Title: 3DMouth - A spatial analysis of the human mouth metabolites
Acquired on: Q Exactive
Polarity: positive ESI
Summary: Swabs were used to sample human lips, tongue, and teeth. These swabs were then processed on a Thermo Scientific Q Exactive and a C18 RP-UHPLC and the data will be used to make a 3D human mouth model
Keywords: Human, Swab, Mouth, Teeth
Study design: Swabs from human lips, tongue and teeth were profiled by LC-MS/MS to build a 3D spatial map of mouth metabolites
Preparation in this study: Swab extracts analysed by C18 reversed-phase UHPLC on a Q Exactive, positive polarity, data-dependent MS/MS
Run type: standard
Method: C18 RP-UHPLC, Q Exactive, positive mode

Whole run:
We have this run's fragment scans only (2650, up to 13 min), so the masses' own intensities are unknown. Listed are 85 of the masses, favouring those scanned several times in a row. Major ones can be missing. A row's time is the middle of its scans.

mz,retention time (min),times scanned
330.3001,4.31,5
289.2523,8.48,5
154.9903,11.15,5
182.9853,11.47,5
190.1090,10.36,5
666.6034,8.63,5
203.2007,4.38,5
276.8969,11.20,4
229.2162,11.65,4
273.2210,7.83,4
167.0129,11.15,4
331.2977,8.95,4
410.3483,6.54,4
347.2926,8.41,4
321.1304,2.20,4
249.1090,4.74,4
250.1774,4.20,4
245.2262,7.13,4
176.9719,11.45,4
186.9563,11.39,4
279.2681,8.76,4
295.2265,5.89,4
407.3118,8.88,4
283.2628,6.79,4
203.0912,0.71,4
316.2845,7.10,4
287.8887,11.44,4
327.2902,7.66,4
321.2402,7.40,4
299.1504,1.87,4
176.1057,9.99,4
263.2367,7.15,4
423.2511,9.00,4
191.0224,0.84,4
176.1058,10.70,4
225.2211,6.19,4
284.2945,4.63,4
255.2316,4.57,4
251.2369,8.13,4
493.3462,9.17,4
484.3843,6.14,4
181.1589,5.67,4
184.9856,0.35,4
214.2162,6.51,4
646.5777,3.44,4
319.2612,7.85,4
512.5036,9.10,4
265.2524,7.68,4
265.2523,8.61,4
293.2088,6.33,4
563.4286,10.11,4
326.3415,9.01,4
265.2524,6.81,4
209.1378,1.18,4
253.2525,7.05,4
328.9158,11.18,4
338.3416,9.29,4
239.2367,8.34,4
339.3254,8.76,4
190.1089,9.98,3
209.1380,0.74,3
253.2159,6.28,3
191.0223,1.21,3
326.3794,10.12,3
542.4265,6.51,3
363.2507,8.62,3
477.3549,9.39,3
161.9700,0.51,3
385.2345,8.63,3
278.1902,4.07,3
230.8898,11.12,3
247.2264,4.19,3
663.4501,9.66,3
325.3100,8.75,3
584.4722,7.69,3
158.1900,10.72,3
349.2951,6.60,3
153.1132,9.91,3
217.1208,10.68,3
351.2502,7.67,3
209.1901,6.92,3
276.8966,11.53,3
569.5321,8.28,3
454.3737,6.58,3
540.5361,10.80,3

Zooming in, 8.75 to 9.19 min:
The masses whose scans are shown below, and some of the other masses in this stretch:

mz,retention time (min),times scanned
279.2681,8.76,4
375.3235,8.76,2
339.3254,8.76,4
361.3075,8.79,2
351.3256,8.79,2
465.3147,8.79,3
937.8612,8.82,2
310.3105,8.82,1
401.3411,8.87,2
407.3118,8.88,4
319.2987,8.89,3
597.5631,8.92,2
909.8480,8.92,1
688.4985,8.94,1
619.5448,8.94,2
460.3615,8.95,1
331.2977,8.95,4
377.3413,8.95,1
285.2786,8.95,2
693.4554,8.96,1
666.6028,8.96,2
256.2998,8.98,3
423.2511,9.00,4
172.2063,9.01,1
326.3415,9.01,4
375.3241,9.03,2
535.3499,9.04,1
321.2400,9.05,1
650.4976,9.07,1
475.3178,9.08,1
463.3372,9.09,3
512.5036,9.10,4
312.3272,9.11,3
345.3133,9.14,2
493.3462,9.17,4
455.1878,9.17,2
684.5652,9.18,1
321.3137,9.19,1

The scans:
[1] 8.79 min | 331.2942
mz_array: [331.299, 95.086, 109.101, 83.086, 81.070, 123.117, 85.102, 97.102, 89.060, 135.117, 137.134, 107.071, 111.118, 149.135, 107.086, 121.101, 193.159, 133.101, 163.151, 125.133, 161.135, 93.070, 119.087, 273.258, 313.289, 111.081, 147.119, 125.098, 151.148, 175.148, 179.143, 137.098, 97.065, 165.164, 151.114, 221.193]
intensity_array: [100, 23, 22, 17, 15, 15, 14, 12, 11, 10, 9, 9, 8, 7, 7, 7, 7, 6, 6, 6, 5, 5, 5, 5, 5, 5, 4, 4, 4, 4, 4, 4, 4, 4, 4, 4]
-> Small ions: 125.133 C9H17+, 121.101 C9H13+, 111.081 C7H11O+, 109.101 C8H13+, 107.086 C8H11+, 107.071 C4H11O3+, 97.102 C7H13+, 97.065 C6H9O+, 95.086 C7H11+, 93.070 C7H9+, 89.060 C4H9O2+, 85.102 C6H13+, 83.086 C6H11+, 81.070 C6H9+. Commonly read as 89.060 (polyethylene glycol unit), though other structures fit. Ranked ion formulas (unconfirmed): C18H39N2O3+, score 0.11. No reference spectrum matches.

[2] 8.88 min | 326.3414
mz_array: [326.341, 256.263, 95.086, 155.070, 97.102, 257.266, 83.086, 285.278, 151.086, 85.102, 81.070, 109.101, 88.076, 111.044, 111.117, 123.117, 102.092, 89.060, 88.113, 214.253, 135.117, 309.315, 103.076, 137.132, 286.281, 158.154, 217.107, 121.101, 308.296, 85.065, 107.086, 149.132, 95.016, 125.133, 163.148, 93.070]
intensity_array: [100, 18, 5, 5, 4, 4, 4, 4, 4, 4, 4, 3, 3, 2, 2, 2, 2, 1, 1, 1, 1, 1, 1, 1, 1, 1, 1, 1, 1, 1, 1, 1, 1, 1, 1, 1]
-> Likely amylamine-C16:0, CCCCCCCCCCCCCCCC(=O)NCCCCC or a close isomer (C21H43NO, [M+H]+).
Assigned peaks:
- 81.070: C6H9+
- 83.086: C6H11+
- 85.065: C5H9O+
- 85.102: C6H13+
- 88.076: C4H10NO+
- 88.113: C5H14N+
- 95.086: C7H11+
- 97.102: C7H13+
- 102.092: C5H12NO+
- 107.086: C8H11+
- 109.101: C8H13+
- 111.117: C8H15+
- 121.101: C9H13+
- 135.117: C10H15+
- 137.132: C10H17+
- 158.154: C9H20NO+
- 214.253: C14H32N+
- 256.263: C16H34NO+ (loss of C5H10)
- 309.315: C21H41O+ (loss of NH3)
- 326.341: precursor

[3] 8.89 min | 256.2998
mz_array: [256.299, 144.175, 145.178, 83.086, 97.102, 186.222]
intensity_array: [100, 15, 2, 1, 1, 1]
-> The ion is C17H38N+. Likely class: Organonitrogen compounds.
Assigned peaks:
- 83.086: C6H11+
- 97.102: C7H13+
- 144.175: C9H22N+
- 256.299: precursor

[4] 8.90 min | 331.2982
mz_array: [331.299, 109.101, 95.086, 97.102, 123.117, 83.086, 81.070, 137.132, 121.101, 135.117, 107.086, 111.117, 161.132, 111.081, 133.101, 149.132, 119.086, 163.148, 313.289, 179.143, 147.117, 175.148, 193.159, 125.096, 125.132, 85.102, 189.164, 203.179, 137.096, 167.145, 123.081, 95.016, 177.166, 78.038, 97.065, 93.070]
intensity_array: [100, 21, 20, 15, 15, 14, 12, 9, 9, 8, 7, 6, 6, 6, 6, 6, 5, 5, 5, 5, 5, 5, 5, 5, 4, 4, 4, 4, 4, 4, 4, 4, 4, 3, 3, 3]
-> Level 4: C23H39O+.
Assigned peaks:
- 81.070: C6H9+
- 83.086: C6H11+
- 85.102: C6H13+
- 93.070: C7H9+
- 95.086: C7H11+
- 97.065: C6H9O+
- 97.102: C7H13+
- 107.086: C8H11+
- 109.101: C8H13+
- 111.081: C7H11O+
- 111.117: C8H15+
- 119.086: C9H11+
- 121.101: C9H13+
- 123.081: C8H11O+
- 125.096: C8H13O+
- 125.132: C9H17+
- 133.101: C10H13+
- 135.117: C10H15+
- 137.096: C9H13O+
- 137.132: C10H17+
- 147.117: C11H15+
- 149.132: C11H17+
- 161.132: C12H17+
- 163.148: C12H19+
- 175.148: C13H19+
- 179.143: C12H19O+
- 189.164: C14H21+
- 193.159: C13H21O+
- 203.179: C15H23+
- 313.289: C23H37+ (loss of H2O)
- 331.299: precursor

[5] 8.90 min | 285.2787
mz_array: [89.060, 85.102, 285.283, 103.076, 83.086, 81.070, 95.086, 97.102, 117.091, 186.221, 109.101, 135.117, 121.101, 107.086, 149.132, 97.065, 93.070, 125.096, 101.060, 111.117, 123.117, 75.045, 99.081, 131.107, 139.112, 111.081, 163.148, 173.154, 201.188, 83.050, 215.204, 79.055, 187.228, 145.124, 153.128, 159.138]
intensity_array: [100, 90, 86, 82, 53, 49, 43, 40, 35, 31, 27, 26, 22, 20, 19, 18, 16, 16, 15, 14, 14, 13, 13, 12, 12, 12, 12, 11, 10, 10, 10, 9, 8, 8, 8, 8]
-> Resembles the [M+H]+ spectrum of Methyl hexadecanoate (CCCCCCCCCCCCCCCC(=O)OC, m/z 271.2632); the precursor differs by +CH2. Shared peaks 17, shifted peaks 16. So [M+H]+ of C18H36O2. Likely change: one more CH2 (methylated form or homolog). The scaffold is a hypothesis.
Assigned peaks:
- 79.055: C6H7+
- 81.070: C6H9+
- 83.050: C5H7O+
- 83.086: C6H11+
- 85.102: C6H13+
- 93.070: C7H9+
- 95.086: C7H11+
- 97.065: C6H9O+
- 97.102: C7H13+
- 99.081: C6H11O+
- 101.060: C5H9O2+
- 103.076: C5H11O2+
- 107.086: C8H11+
- 109.101: C8H13+
- 111.081: C7H11O+
- 111.117: C8H15+
- 117.091: C6H13O2+
- 121.101: C9H13+
- 125.096: C8H13O+
- 131.107: C7H15O2+
- 135.117: C10H15+
- 139.112: C9H15O+
- 149.132: C11H17+
- 153.128: C10H17O+
- 159.138: C9H19O2+
- 173.154: C10H21O2+

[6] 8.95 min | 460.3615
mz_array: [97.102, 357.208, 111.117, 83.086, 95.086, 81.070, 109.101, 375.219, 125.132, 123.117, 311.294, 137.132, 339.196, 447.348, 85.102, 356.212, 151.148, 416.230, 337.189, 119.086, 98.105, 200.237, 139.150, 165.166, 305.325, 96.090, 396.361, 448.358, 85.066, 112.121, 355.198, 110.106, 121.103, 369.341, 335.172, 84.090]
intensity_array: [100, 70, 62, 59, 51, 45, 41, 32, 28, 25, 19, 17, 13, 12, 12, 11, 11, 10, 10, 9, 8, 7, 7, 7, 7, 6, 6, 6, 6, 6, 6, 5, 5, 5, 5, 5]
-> Small ions: 151.148 C11H19+, 137.132 C10H17+, 125.132 C9H17+, 119.086 C9H11+, 111.117 C8H15+, 109.101 C8H13+, 97.102 C7H13+, 95.086 C7H11+, 85.102 C6H13+, 83.086 C6H11+, 81.070 C6H9+. Formula: undetermined. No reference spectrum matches.

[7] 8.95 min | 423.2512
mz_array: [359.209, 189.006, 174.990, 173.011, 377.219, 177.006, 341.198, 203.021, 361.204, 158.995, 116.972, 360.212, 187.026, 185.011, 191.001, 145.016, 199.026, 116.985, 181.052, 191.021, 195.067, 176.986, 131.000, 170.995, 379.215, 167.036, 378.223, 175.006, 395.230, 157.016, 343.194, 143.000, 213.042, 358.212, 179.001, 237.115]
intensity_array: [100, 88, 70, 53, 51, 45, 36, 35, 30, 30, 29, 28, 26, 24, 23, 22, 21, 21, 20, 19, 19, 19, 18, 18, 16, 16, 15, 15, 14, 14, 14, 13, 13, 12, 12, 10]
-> Formula: undetermined. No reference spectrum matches.

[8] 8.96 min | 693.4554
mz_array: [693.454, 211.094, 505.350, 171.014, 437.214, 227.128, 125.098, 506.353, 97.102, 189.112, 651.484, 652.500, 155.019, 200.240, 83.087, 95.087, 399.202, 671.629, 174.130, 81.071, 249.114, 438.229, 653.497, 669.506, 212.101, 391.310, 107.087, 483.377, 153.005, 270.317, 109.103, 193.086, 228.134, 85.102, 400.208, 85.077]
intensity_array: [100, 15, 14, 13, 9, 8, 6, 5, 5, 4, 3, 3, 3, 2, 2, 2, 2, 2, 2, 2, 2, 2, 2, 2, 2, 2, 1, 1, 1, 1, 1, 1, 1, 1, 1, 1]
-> Tentative composition C37H66NaO10+.
Assigned peaks:
- 85.102: C6H13+
- 97.102: C7H13+
- 189.112: C9H17O4+
- 193.086: C11H13O3+
- 211.094: C9H16NaO4+
- 227.128: C12H19O4+
- 399.202: C20H31O8+
- 437.214: C21H34NaO8+
- 505.350: C28H50NaO6+
- 693.454: precursor

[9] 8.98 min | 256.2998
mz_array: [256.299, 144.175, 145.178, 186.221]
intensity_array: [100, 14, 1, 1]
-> The ion is C17H38N+. Likely class: Organonitrogen compounds.
Assigned peaks:
- 144.175: C9H22N+
- 186.221: C12H28N+ (loss of C5H10)
- 256.299: precursor

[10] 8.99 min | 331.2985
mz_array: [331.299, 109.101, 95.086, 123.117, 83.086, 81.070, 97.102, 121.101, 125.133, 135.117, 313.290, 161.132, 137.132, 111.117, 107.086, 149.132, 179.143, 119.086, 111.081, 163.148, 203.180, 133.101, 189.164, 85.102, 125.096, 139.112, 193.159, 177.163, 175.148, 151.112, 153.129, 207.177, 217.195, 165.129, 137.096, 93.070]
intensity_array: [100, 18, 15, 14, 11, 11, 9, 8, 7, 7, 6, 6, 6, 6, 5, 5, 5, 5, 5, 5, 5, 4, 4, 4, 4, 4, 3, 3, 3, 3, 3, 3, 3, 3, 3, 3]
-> Level 4: C23H39O+.
Assigned peaks:
- 81.070: C6H9+
- 83.086: C6H11+
- 85.102: C6H13+
- 93.070: C7H9+
- 95.086: C7H11+
- 97.102: C7H13+
- 107.086: C8H11+
- 109.101: C8H13+
- 111.081: C7H11O+
- 111.117: C8H15+
- 119.086: C9H11+
- 121.101: C9H13+
- 125.096: C8H13O+
- 125.133: C9H17+
- 133.101: C10H13+
- 135.117: C10H15+
- 137.096: C9H13O+
- 137.132: C10H17+
- 139.112: C9H15O+
- 149.132: C11H17+
- 151.112: C10H15O+
- 161.132: C12H17+
- 163.148: C12H19+
- 175.148: C13H19+
- 177.163: C13H21+
- 179.143: C12H19O+
- 189.164: C14H21+
- 193.159: C13H21O+
- 203.180: C15H23+
- 217.195: C16H25+
- 313.290: C23H37+ (loss of H2O)
- 331.299: precursor

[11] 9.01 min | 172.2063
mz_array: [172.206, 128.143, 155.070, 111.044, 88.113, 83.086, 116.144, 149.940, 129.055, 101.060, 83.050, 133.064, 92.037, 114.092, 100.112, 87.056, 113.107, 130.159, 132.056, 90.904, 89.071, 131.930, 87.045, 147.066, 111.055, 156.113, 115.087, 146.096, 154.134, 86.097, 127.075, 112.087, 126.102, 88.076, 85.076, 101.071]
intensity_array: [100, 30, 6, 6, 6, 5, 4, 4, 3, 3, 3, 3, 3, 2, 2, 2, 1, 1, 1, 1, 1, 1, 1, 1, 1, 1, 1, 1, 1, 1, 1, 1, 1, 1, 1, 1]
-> Likely formula C11H25N ([M+H]+, ion C11H26N+). Likely class: Organonitrogen compounds.
Assigned peaks:
- 83.086: C6H11+
- 88.113: C5H14N+ (loss of C6H12)
- 100.112: C6H14N+ (loss of C5H12)
- 116.144: C7H18N+ (loss of C4H8)
- 128.143: C8H18N+ (loss of C3H8)
- 130.159: C8H20N+ (loss of C3H6)
- 172.206: precursor

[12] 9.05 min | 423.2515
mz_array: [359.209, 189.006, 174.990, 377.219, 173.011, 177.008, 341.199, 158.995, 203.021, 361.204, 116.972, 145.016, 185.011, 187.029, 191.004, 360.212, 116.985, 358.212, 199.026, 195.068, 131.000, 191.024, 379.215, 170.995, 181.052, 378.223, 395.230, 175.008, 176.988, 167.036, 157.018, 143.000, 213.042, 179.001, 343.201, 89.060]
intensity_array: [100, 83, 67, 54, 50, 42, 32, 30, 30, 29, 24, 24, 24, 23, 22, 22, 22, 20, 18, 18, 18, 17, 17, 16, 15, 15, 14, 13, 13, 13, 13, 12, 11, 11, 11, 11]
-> Small ions: 89.060 C4H9O2+. Formula: undetermined. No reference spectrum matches.

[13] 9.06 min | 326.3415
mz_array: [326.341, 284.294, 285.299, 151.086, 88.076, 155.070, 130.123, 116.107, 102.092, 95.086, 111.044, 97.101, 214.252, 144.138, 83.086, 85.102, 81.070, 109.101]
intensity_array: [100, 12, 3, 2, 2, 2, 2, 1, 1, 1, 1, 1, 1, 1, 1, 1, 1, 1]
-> Likely formula C21H43NO ([M+H]+, ion C21H44NO+). Likely class: Fatty Acyls.
Possible structures for C21H43NO [M+H]+ (probability):
- N-propyloctadecanamide, CCCCCCCCCCCCCCCCCC(=O)NCCC, p=0.19
- henicosanamide, CCCCCCCCCCCCCCCCCCCCC(N)=O, p=0.05
- not listed, p=0.76
Assigned peaks:
- 81.070: C6H9+
- 83.086: C6H11+
- 85.102: C6H13+
- 88.076: C4H10NO+
- 95.086: C7H11+
- 97.101: C7H13+
- 102.092: C5H12NO+
- 109.101: C8H13+
- 116.107: C6H14NO+
- 130.123: C7H16NO+
- 144.138: C8H18NO+
- 214.252: C14H32N+
- 284.294: C18H38NO+ (loss of C3H6)
- 326.341: precursor

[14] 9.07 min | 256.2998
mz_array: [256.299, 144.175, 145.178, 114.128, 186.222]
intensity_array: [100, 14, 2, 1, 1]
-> The ion is C17H38N+. Likely class: Organonitrogen compounds.
Assigned peaks:
- 114.128: C7H16N+
- 144.175: C9H22N+
- 186.222: C12H28N+ (loss of C5H10)
- 256.299: precursor

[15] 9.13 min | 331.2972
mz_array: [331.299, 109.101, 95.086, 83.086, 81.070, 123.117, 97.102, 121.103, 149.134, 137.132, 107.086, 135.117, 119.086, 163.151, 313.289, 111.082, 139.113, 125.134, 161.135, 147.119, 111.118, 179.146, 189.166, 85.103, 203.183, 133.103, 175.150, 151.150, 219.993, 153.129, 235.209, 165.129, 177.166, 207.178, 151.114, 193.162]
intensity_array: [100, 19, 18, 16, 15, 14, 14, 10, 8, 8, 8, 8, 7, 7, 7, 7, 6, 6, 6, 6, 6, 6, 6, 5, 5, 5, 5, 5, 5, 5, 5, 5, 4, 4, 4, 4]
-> The ion is C21H40NaO+. This ion alone may not settle the call.

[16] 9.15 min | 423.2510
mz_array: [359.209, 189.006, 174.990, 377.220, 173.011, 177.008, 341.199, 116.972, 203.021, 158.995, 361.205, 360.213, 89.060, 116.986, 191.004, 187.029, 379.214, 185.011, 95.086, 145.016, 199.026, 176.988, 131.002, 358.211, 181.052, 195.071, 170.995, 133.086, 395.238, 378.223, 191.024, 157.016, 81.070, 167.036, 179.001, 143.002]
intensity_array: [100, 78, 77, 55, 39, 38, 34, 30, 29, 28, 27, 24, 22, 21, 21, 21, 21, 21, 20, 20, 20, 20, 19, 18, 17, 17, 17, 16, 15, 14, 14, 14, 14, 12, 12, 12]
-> Small ions: 133.086 C6H13O3+, 95.086 C7H11+, 89.060 C4H9O2+, 81.070 C6H9+. Commonly read as 133.086 (polyethylene glycol unit), 89.060 (polyethylene glycol unit), though other structures fit. Formula: undetermined. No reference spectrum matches.

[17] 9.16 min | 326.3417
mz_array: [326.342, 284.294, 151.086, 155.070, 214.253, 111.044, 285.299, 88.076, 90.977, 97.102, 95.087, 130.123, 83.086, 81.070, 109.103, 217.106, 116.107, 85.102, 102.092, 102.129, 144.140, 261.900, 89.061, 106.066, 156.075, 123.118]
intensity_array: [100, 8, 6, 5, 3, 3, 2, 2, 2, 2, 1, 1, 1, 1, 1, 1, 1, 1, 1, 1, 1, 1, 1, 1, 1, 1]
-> Likely formula C21H43NO ([M+H]+, ion C21H44NO+).

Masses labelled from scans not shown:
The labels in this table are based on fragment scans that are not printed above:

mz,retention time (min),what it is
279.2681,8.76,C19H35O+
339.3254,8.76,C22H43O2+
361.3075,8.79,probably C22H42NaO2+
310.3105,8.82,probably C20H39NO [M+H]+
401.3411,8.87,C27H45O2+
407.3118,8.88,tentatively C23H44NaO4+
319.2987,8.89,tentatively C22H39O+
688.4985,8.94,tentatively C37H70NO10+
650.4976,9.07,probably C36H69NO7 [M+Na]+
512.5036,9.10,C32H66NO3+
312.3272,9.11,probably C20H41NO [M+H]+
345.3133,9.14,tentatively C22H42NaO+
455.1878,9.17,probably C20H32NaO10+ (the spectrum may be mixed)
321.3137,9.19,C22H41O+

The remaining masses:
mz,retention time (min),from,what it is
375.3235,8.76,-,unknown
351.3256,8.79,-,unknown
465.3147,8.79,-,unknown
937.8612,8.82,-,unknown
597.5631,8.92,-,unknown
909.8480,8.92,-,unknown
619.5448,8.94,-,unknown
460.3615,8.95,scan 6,unknown
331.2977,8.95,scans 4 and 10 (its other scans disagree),C23H39O+
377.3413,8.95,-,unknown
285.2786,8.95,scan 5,probably C18H36O2 [M+H]+
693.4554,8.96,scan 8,tentatively C37H66NaO10+
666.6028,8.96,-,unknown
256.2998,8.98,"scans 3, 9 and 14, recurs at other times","C17H38N+ (perhaps background, or a peak's tail)"
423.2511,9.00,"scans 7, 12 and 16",unknown
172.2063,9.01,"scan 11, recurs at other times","probably C11H25N [M+H]+ (perhaps background, or a peak's tail)"
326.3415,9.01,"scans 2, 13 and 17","likely amylamine-C16:0 or an isomer, C21H43NO [M+H]+, usually a lab contaminant"
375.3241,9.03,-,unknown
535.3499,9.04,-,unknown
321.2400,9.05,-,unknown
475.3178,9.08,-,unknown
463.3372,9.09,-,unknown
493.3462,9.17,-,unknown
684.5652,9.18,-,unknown